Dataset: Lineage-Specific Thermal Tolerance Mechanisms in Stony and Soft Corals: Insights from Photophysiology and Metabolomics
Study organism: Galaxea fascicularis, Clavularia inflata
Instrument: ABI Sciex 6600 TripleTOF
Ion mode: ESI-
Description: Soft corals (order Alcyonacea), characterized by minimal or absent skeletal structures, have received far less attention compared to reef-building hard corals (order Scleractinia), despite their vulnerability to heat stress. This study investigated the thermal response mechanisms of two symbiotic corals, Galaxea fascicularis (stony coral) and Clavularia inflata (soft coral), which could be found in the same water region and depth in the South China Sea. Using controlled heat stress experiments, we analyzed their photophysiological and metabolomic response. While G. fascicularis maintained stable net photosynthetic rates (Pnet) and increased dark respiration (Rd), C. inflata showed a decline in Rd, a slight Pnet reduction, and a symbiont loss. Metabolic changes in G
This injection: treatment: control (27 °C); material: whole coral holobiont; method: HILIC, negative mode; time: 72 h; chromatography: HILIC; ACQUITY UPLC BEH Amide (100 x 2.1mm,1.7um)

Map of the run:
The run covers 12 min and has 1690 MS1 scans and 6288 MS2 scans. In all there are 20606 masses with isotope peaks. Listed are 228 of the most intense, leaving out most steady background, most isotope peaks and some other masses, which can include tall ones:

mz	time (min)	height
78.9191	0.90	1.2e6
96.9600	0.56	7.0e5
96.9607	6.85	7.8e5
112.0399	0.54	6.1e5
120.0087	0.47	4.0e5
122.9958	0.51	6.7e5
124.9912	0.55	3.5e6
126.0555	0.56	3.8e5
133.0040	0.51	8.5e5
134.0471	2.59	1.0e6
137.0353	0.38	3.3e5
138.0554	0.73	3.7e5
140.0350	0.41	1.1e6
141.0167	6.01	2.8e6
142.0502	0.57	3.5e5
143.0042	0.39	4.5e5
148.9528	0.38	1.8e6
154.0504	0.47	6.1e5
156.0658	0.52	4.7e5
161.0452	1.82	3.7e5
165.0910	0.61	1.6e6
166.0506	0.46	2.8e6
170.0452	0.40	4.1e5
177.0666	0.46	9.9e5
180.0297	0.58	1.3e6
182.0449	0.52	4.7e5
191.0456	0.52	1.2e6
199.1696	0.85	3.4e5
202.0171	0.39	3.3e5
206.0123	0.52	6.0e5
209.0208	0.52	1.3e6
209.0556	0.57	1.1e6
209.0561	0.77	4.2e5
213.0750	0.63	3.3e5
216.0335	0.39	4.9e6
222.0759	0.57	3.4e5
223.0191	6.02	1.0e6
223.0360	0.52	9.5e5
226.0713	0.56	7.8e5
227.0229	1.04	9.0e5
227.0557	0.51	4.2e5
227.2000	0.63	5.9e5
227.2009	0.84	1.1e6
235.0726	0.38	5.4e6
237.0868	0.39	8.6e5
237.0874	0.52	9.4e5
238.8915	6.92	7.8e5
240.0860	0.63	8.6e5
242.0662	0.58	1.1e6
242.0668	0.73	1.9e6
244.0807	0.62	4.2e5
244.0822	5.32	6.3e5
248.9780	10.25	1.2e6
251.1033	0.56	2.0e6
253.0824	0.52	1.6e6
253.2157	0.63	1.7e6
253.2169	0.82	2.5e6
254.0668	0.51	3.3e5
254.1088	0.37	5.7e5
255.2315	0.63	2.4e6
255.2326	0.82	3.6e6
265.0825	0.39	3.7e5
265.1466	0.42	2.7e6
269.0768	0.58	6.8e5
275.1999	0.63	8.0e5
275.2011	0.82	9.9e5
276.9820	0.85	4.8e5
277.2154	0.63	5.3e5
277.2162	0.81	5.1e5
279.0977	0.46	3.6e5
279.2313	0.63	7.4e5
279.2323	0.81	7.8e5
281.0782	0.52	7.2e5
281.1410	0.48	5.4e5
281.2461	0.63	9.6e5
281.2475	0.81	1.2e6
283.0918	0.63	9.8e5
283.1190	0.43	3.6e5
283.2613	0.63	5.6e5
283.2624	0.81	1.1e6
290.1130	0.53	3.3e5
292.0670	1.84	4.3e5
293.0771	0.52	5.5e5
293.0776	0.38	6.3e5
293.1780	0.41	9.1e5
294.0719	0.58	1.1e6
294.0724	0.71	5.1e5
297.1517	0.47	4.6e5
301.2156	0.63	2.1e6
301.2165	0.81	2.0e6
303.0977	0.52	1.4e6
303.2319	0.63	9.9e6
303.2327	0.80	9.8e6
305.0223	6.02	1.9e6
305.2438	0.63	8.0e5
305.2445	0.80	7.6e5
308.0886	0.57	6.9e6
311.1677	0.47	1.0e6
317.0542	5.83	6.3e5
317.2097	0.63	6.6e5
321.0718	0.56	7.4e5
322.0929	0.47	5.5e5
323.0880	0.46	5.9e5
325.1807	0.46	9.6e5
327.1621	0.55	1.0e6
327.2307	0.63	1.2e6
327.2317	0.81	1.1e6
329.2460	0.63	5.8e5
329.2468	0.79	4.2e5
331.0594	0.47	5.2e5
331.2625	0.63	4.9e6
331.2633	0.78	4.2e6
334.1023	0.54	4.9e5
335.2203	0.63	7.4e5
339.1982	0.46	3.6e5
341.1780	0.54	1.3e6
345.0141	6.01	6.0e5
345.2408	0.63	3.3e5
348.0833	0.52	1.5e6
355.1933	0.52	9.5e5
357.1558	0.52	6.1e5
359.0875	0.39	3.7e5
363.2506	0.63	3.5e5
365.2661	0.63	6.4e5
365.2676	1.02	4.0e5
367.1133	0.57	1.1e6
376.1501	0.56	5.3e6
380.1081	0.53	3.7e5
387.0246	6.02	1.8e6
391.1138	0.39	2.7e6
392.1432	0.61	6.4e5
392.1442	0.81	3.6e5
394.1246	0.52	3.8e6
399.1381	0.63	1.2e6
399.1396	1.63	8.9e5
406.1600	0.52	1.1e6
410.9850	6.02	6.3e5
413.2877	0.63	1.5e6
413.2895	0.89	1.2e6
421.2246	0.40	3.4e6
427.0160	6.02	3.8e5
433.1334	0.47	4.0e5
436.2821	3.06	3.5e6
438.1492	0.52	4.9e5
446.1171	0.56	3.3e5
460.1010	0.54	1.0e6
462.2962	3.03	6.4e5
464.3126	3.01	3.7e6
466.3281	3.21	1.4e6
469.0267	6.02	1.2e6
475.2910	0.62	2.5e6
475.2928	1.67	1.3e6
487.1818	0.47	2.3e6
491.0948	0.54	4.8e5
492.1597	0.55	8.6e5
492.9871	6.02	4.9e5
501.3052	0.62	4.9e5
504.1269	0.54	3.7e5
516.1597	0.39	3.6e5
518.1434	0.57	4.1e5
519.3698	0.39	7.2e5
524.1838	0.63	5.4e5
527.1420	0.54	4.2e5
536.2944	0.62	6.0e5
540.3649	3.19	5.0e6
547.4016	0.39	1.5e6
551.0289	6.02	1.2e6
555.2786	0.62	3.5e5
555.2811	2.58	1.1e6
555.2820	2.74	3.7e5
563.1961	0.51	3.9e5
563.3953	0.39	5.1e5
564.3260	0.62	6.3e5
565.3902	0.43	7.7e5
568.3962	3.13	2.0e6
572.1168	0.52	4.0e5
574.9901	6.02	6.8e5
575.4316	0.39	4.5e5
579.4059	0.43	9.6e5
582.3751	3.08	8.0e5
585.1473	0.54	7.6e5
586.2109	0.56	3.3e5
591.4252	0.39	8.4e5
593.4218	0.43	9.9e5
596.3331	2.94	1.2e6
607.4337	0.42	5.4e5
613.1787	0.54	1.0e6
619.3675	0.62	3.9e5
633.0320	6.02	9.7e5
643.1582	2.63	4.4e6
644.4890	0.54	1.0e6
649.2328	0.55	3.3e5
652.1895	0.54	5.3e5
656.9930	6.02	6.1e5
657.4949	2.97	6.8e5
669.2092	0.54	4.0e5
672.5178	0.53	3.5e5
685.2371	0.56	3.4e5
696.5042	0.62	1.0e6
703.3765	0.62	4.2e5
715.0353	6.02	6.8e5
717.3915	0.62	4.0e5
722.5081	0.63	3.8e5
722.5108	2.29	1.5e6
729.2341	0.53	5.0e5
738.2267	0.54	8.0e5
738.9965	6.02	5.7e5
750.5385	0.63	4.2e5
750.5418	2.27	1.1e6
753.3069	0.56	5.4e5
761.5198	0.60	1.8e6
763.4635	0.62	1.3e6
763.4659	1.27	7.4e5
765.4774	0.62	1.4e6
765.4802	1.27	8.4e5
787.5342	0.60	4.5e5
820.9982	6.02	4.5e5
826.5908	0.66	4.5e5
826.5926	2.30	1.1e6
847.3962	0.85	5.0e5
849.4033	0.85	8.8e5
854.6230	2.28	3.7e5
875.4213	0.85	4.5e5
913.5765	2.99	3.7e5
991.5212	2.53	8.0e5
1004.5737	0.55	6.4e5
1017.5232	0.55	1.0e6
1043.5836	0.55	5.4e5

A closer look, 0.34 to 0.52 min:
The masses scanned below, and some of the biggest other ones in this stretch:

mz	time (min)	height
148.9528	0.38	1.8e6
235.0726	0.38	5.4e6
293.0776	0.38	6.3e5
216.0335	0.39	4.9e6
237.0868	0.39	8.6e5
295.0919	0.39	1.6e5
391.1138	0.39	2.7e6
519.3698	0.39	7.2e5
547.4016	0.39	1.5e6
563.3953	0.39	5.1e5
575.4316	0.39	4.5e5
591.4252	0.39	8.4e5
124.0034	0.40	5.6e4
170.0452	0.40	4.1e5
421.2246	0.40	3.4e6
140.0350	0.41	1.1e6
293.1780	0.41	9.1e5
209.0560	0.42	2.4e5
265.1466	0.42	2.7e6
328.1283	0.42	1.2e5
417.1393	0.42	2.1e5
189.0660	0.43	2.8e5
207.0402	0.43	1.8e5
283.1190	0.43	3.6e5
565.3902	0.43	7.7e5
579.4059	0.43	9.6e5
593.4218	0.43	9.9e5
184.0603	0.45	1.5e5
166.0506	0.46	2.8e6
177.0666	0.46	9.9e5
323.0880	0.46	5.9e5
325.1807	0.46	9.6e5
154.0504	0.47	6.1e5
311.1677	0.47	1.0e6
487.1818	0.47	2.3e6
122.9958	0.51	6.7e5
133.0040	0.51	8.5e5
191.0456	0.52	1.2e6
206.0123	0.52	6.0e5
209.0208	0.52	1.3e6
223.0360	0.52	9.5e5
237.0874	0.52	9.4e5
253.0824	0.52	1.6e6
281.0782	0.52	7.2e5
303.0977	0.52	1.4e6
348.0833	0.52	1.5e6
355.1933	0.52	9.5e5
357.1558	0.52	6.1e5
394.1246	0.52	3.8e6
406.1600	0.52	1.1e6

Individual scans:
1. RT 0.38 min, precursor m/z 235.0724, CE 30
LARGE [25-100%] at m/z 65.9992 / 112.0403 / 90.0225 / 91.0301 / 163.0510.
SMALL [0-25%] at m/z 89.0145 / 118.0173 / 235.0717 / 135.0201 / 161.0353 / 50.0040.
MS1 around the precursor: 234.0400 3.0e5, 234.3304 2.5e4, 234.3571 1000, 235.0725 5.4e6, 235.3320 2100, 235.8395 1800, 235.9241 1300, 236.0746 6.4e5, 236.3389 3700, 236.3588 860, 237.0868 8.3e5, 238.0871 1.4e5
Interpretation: [M-H]- of C11H12N2O4, probably diethyl (E)-2,4-dicyanopent-2-enedioate, CCOC(=O)C(C#N)=CC(C#N)C(=O)OCC. Likely class: Carboxylic acids and derivatives.
Ranked candidates for C11H12N2O4 [M-H]-: diethyl (E)-2,4-dicyanopent-2-enedioate, CCOC(=O)C(C#N)=CC(C#N)C(=O)OCC (73%); other (27%)
Annotated peaks: m/z 50.0040 C3N-; m/z 65.9992 C3NO-; m/z 91.0301 C5H3N2-; m/z 112.0403 C5H6NO2-; m/z 161.0353 C8H5N2O2-; m/z 163.0510 C8H7N2O2-; m/z 235.0717 C11H11N2O4- precursor

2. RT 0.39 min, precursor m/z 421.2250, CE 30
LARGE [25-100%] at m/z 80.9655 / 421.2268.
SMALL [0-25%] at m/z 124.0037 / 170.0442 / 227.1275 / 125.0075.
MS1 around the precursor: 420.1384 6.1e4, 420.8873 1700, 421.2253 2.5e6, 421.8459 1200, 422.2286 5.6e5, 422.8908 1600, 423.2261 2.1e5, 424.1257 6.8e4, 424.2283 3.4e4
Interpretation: [M-H]- of C20H38O7S; best candidate, uncertain: Docusate, CCCCC(CC)COC(=O)CC(C(=O)OCC(CC)CCCC)S(=O)(=O)O. Likely class: Fatty Acyls.
Ranked candidates for C20H38O7S [M-H]-: Docusate, CCCCC(CC)COC(=O)CC(C(=O)OCC(CC)CCCC)S(=O)(=O)O (65%); 1,4-dioctoxy-1,4-dioxobutane-2-sulfonic acid, CCCCCCCCOC(=O)CC(C(=O)OCCCCCCCC)S(=O)(=O)O (8%); other (27%)
Annotated peaks: m/z 80.9655 HO3S-; m/z 421.2268 C20H37O7S- precursor

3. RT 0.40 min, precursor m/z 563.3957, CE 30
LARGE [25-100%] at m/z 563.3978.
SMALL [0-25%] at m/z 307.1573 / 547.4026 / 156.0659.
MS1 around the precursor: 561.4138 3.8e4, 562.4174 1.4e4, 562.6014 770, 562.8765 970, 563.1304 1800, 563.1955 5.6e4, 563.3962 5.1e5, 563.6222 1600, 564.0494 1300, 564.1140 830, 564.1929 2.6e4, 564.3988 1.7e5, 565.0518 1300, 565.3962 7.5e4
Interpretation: Tentative composition C33H55O7-. Another ion of the same compound would help confirm this.
Annotated peaks: m/z 307.1573 C17H23O5-; m/z 563.3978 C33H55O7- precursor

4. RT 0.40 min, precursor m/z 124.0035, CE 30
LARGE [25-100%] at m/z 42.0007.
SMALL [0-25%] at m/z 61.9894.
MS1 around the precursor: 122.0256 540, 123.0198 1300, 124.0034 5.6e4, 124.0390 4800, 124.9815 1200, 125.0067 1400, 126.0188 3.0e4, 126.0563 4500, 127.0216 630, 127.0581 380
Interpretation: The ion is C5H2NO3-. Possibly formed in the source. Much of the strong signal is not assigned to this ion.

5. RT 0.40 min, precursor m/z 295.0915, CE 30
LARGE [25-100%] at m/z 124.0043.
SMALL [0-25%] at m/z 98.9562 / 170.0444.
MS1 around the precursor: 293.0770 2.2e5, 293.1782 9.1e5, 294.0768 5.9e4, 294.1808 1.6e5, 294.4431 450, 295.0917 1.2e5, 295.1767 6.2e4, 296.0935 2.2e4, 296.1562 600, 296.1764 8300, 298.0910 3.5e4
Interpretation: Comes out with scan 1, and together they fit one molecule, C11H12N2O4, as [M-H]- there and [M+CH3COO]- here. [M+CH3COO]- of C11H12N2O4; best candidate, uncertain: diethyl (E)-2,4-dicyanopent-2-enedioate, CCOC(=O)C(C#N)=CC(C#N)C(=O)OCC. Likely class: Carboxylic acids and derivatives. Another ion of the same compound would help confirm this.

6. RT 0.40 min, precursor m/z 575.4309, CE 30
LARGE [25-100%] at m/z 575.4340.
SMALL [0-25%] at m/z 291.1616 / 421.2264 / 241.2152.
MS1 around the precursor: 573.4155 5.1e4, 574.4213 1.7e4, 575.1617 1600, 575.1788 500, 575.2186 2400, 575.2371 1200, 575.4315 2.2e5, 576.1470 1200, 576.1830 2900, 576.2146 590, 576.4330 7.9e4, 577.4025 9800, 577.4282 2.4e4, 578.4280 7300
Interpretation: Tentative composition C35H59O6-.
Annotated peaks: m/z 241.2152 C15H29O2-; m/z 291.1616 C17H23O4-; m/z 575.4340 C35H59O6- precursor

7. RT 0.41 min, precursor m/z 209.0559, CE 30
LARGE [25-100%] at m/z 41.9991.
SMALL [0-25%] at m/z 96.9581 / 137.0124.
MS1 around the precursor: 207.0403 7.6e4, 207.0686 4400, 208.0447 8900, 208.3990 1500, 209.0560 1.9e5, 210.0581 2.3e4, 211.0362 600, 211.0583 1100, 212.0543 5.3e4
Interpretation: Tentative composition C9H9N2O4-.
Ranked candidates for C8H8N2O2 [M+HCOO]-: phthalamide, NC(=O)c1ccccc1C(N)=O (11%); other (89%)
Annotated peaks: m/z 41.9991 CNO-

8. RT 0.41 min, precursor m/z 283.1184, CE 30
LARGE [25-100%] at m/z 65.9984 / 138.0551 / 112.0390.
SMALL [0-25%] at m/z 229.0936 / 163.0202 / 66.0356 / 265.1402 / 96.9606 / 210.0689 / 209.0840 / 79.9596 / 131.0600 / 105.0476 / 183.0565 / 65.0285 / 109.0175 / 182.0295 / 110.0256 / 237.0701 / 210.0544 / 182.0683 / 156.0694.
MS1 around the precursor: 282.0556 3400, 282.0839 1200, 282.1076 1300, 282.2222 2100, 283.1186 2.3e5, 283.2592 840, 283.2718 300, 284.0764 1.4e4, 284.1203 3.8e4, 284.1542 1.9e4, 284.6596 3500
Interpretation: Tentative composition C15H15N4O2-.
Annotated peaks: m/z 65.9984 C3NO-; m/z 66.0356 C4H4N-; m/z 138.0551 C7H8NO2-; m/z 209.0840 C12H9N4-

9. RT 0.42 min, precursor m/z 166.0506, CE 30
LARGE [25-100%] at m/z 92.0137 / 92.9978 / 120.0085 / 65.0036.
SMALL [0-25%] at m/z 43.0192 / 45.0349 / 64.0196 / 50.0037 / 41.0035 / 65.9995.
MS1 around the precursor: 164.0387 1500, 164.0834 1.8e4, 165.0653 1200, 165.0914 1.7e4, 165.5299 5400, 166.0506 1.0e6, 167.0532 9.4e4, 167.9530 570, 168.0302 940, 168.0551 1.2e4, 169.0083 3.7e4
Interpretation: The ion is C8H8NO3-.
Annotated peaks: m/z 41.0035 C2HO-; m/z 43.0192 C2H3O-; m/z 45.0349 C2H5O-; m/z 50.0037 C3N-; m/z 64.0196 C4H2N-; m/z 65.0036 C4HO-

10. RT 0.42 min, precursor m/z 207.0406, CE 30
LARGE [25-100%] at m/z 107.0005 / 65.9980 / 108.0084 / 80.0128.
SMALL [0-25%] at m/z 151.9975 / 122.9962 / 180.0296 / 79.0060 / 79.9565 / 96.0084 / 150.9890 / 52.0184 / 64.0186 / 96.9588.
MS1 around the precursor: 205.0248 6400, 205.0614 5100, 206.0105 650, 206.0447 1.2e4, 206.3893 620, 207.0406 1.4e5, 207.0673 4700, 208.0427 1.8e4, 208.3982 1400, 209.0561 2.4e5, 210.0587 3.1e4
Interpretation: C9H7N2O4-; most likely C9H8N2O4 as [M-H]-. No structure assigned.
Annotated peaks: m/z 65.9980 C3NO-; m/z 80.0128 C4H2NO-; m/z 96.0084 C4H2NO2-; m/z 180.0296 C8H6NO4-

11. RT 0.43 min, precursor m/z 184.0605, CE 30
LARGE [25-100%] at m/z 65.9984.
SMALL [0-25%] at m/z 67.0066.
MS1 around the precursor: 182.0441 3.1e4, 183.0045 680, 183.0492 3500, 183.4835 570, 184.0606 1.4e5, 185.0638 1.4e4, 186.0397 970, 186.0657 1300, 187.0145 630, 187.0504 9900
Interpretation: The ion is C8H10NO4-.
Annotated peaks: m/z 65.9984 C3NO-

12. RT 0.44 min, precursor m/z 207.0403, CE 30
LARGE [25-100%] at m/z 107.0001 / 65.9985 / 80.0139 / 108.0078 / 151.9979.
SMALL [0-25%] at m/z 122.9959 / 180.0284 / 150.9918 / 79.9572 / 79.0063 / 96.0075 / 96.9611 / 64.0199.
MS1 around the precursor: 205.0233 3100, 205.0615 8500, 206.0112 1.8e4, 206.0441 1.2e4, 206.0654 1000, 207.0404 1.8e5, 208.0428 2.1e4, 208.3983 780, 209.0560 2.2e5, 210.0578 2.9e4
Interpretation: C9H7N2O4-; most likely C9H8N2O4 as [M-H]-. No structure assigned.
Annotated peaks: m/z 65.9985 C3NO-; m/z 80.0139 C4H2NO-; m/z 180.0284 C8H6NO4-

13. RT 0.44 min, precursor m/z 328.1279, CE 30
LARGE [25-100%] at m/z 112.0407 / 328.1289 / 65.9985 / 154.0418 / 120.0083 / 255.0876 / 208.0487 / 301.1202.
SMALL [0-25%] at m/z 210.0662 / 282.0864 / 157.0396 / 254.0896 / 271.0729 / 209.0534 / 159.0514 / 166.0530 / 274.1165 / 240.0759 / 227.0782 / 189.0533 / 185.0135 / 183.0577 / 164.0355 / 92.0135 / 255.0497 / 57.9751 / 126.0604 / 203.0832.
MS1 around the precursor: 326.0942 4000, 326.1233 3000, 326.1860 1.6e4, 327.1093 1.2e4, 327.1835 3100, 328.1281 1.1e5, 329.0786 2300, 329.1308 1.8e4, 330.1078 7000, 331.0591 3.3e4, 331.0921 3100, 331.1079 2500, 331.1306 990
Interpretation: Mass differences fit HCN to 301.1202, C2H6O to 282.0864.

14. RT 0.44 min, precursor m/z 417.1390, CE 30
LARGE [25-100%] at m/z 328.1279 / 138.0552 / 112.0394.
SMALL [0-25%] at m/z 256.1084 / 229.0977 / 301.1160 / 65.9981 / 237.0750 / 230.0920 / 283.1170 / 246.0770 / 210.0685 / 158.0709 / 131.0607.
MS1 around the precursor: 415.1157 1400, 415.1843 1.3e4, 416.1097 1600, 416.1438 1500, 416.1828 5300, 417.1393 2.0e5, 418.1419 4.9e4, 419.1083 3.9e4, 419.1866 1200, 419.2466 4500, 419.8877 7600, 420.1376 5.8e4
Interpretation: Formula candidates: C19H21N4O7- 0.20.

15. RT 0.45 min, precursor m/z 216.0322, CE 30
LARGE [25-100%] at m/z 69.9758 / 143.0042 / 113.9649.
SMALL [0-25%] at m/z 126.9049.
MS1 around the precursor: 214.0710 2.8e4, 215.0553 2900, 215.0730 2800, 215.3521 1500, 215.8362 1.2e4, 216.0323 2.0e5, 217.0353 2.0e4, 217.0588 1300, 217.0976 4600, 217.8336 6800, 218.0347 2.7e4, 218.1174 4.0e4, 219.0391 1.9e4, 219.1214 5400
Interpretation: Tentative composition C8H10NO4S-.
Annotated peaks: m/z 69.9758 C2NS-; m/z 113.9649 C3NO2S-

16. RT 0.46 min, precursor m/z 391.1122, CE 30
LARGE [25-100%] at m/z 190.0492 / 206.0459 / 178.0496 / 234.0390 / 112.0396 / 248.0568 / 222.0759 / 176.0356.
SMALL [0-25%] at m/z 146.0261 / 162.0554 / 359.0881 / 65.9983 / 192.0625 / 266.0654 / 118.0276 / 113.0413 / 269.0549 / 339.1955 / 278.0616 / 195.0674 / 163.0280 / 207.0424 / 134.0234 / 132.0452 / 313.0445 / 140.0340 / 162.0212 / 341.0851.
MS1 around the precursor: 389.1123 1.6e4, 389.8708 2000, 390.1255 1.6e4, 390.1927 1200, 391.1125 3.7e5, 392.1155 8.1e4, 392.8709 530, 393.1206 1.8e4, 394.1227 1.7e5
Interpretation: C18H19N2O8-; most likely C18H20N2O8 as [M-H]-. No structure assigned.
Annotated peaks: m/z 65.9983 C3NO-; m/z 112.0396 C5H6NO2-; m/z 162.0554 C9H8NO2-; m/z 176.0356 C9H6NO3-; m/z 178.0496 C9H8NO3-; m/z 190.0492 C10H8NO3-; m/z 195.0674 C10H11O4-; m/z 206.0459 C10H8NO4-; m/z 222.0759 C11H12NO4-; m/z 234.0390 C11H8NO5-; m/z 248.0568 C12H10NO5-; m/z 266.0654 C12H12NO6-; m/z 269.0549 C14H9N2O4-; m/z 359.0881 C17H15N2O7-

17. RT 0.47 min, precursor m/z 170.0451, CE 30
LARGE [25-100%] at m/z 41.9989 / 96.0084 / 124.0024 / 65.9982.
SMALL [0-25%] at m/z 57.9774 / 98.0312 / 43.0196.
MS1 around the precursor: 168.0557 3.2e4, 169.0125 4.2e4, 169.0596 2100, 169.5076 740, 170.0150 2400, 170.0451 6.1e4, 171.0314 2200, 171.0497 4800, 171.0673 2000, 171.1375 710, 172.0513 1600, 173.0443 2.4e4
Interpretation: The ion is C7H8NO4-.
Annotated peaks: m/z 41.9989 CNO-; m/z 43.0196 C2H3O-; m/z 65.9982 C3NO-; m/z 96.0084 C4H2NO2-

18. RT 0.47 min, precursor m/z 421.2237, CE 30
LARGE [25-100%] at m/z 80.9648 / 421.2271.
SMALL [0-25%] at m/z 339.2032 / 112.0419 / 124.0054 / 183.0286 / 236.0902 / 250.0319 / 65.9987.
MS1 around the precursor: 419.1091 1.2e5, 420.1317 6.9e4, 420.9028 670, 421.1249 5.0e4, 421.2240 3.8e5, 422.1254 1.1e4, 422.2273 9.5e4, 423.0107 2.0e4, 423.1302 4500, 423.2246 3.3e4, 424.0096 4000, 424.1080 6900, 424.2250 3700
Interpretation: C20H37O7S-; most likely C20H38O7S as [M-H]-. No structure assigned. Likely class: Fatty Acyls. A better scan would help confirm this.
Annotated peaks: m/z 80.9648 HO3S-; m/z 421.2271 C20H37O7S- precursor

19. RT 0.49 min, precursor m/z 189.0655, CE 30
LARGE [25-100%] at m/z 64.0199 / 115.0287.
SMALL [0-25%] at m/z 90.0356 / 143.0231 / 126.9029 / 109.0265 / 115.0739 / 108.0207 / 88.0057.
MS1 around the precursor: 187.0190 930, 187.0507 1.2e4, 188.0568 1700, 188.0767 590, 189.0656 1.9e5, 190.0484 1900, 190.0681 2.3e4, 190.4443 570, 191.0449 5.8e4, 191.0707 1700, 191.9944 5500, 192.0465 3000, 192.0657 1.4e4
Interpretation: Tentative composition C10H9N2O2-.
Annotated peaks: m/z 64.0199 C4H2N-; m/z 90.0356 C6H4N-

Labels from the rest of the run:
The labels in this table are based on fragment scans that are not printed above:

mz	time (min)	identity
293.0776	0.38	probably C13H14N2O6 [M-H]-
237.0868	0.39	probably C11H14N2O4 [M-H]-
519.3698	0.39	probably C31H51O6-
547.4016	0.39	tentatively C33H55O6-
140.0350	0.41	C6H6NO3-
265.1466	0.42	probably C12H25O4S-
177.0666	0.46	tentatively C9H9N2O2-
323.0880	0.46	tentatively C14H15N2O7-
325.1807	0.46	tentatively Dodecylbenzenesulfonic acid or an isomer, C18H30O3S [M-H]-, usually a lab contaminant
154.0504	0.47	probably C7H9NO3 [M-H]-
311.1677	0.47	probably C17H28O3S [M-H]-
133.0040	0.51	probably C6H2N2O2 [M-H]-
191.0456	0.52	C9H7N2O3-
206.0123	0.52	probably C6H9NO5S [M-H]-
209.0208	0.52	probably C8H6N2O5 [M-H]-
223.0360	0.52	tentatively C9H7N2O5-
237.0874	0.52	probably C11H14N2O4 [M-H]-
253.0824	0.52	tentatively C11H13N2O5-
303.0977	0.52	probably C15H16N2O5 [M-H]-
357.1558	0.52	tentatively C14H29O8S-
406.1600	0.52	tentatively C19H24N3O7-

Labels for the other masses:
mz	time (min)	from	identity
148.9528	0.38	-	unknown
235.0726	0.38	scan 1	likely diethyl (E)-2,4-dicyanopent-2-enedioate, C11H12N2O4 [M-H]-
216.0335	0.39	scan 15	tentatively C8H10NO4S-
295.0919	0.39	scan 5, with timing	probably [M+CH3COO]- of the molecule that gives 235.0726 (likely diethyl (E)-2,4-dicyanopent-2-enedioate)
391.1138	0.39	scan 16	probably C18H20N2O8 [M-H]-
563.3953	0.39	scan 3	tentatively C33H55O7-
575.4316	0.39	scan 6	tentatively C35H59O6-
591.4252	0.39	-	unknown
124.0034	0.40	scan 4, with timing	C5H2NO3-, probably an in-source fragment of the molecule that gives 170.0452 (C7H8NO4-)
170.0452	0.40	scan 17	C7H8NO4-
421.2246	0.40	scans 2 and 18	tentatively Docusate, C20H38O7S [M-H]-, usually a lab contaminant
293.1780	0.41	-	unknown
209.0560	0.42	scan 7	tentatively C9H9N2O4-
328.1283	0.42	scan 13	unknown
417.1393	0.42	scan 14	unknown
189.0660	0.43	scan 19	tentatively C10H9N2O2-
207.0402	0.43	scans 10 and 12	probably C9H8N2O4 [M-H]-
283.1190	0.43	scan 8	tentatively C15H15N4O2-
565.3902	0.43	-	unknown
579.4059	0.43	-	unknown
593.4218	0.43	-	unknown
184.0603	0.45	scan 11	C8H10NO4-
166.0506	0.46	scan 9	C8H8NO3-
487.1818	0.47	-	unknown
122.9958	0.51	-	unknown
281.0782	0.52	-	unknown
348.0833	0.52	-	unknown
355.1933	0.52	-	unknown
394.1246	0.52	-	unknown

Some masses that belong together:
- At 0.38 min, 2 masses probably come from one molecule, likely diethyl (E)-2,4-dicyanopent-2-enedioate (C11H12N2O4): 235.0726 [M-H]- and 295.0919 [M+CH3COO]-.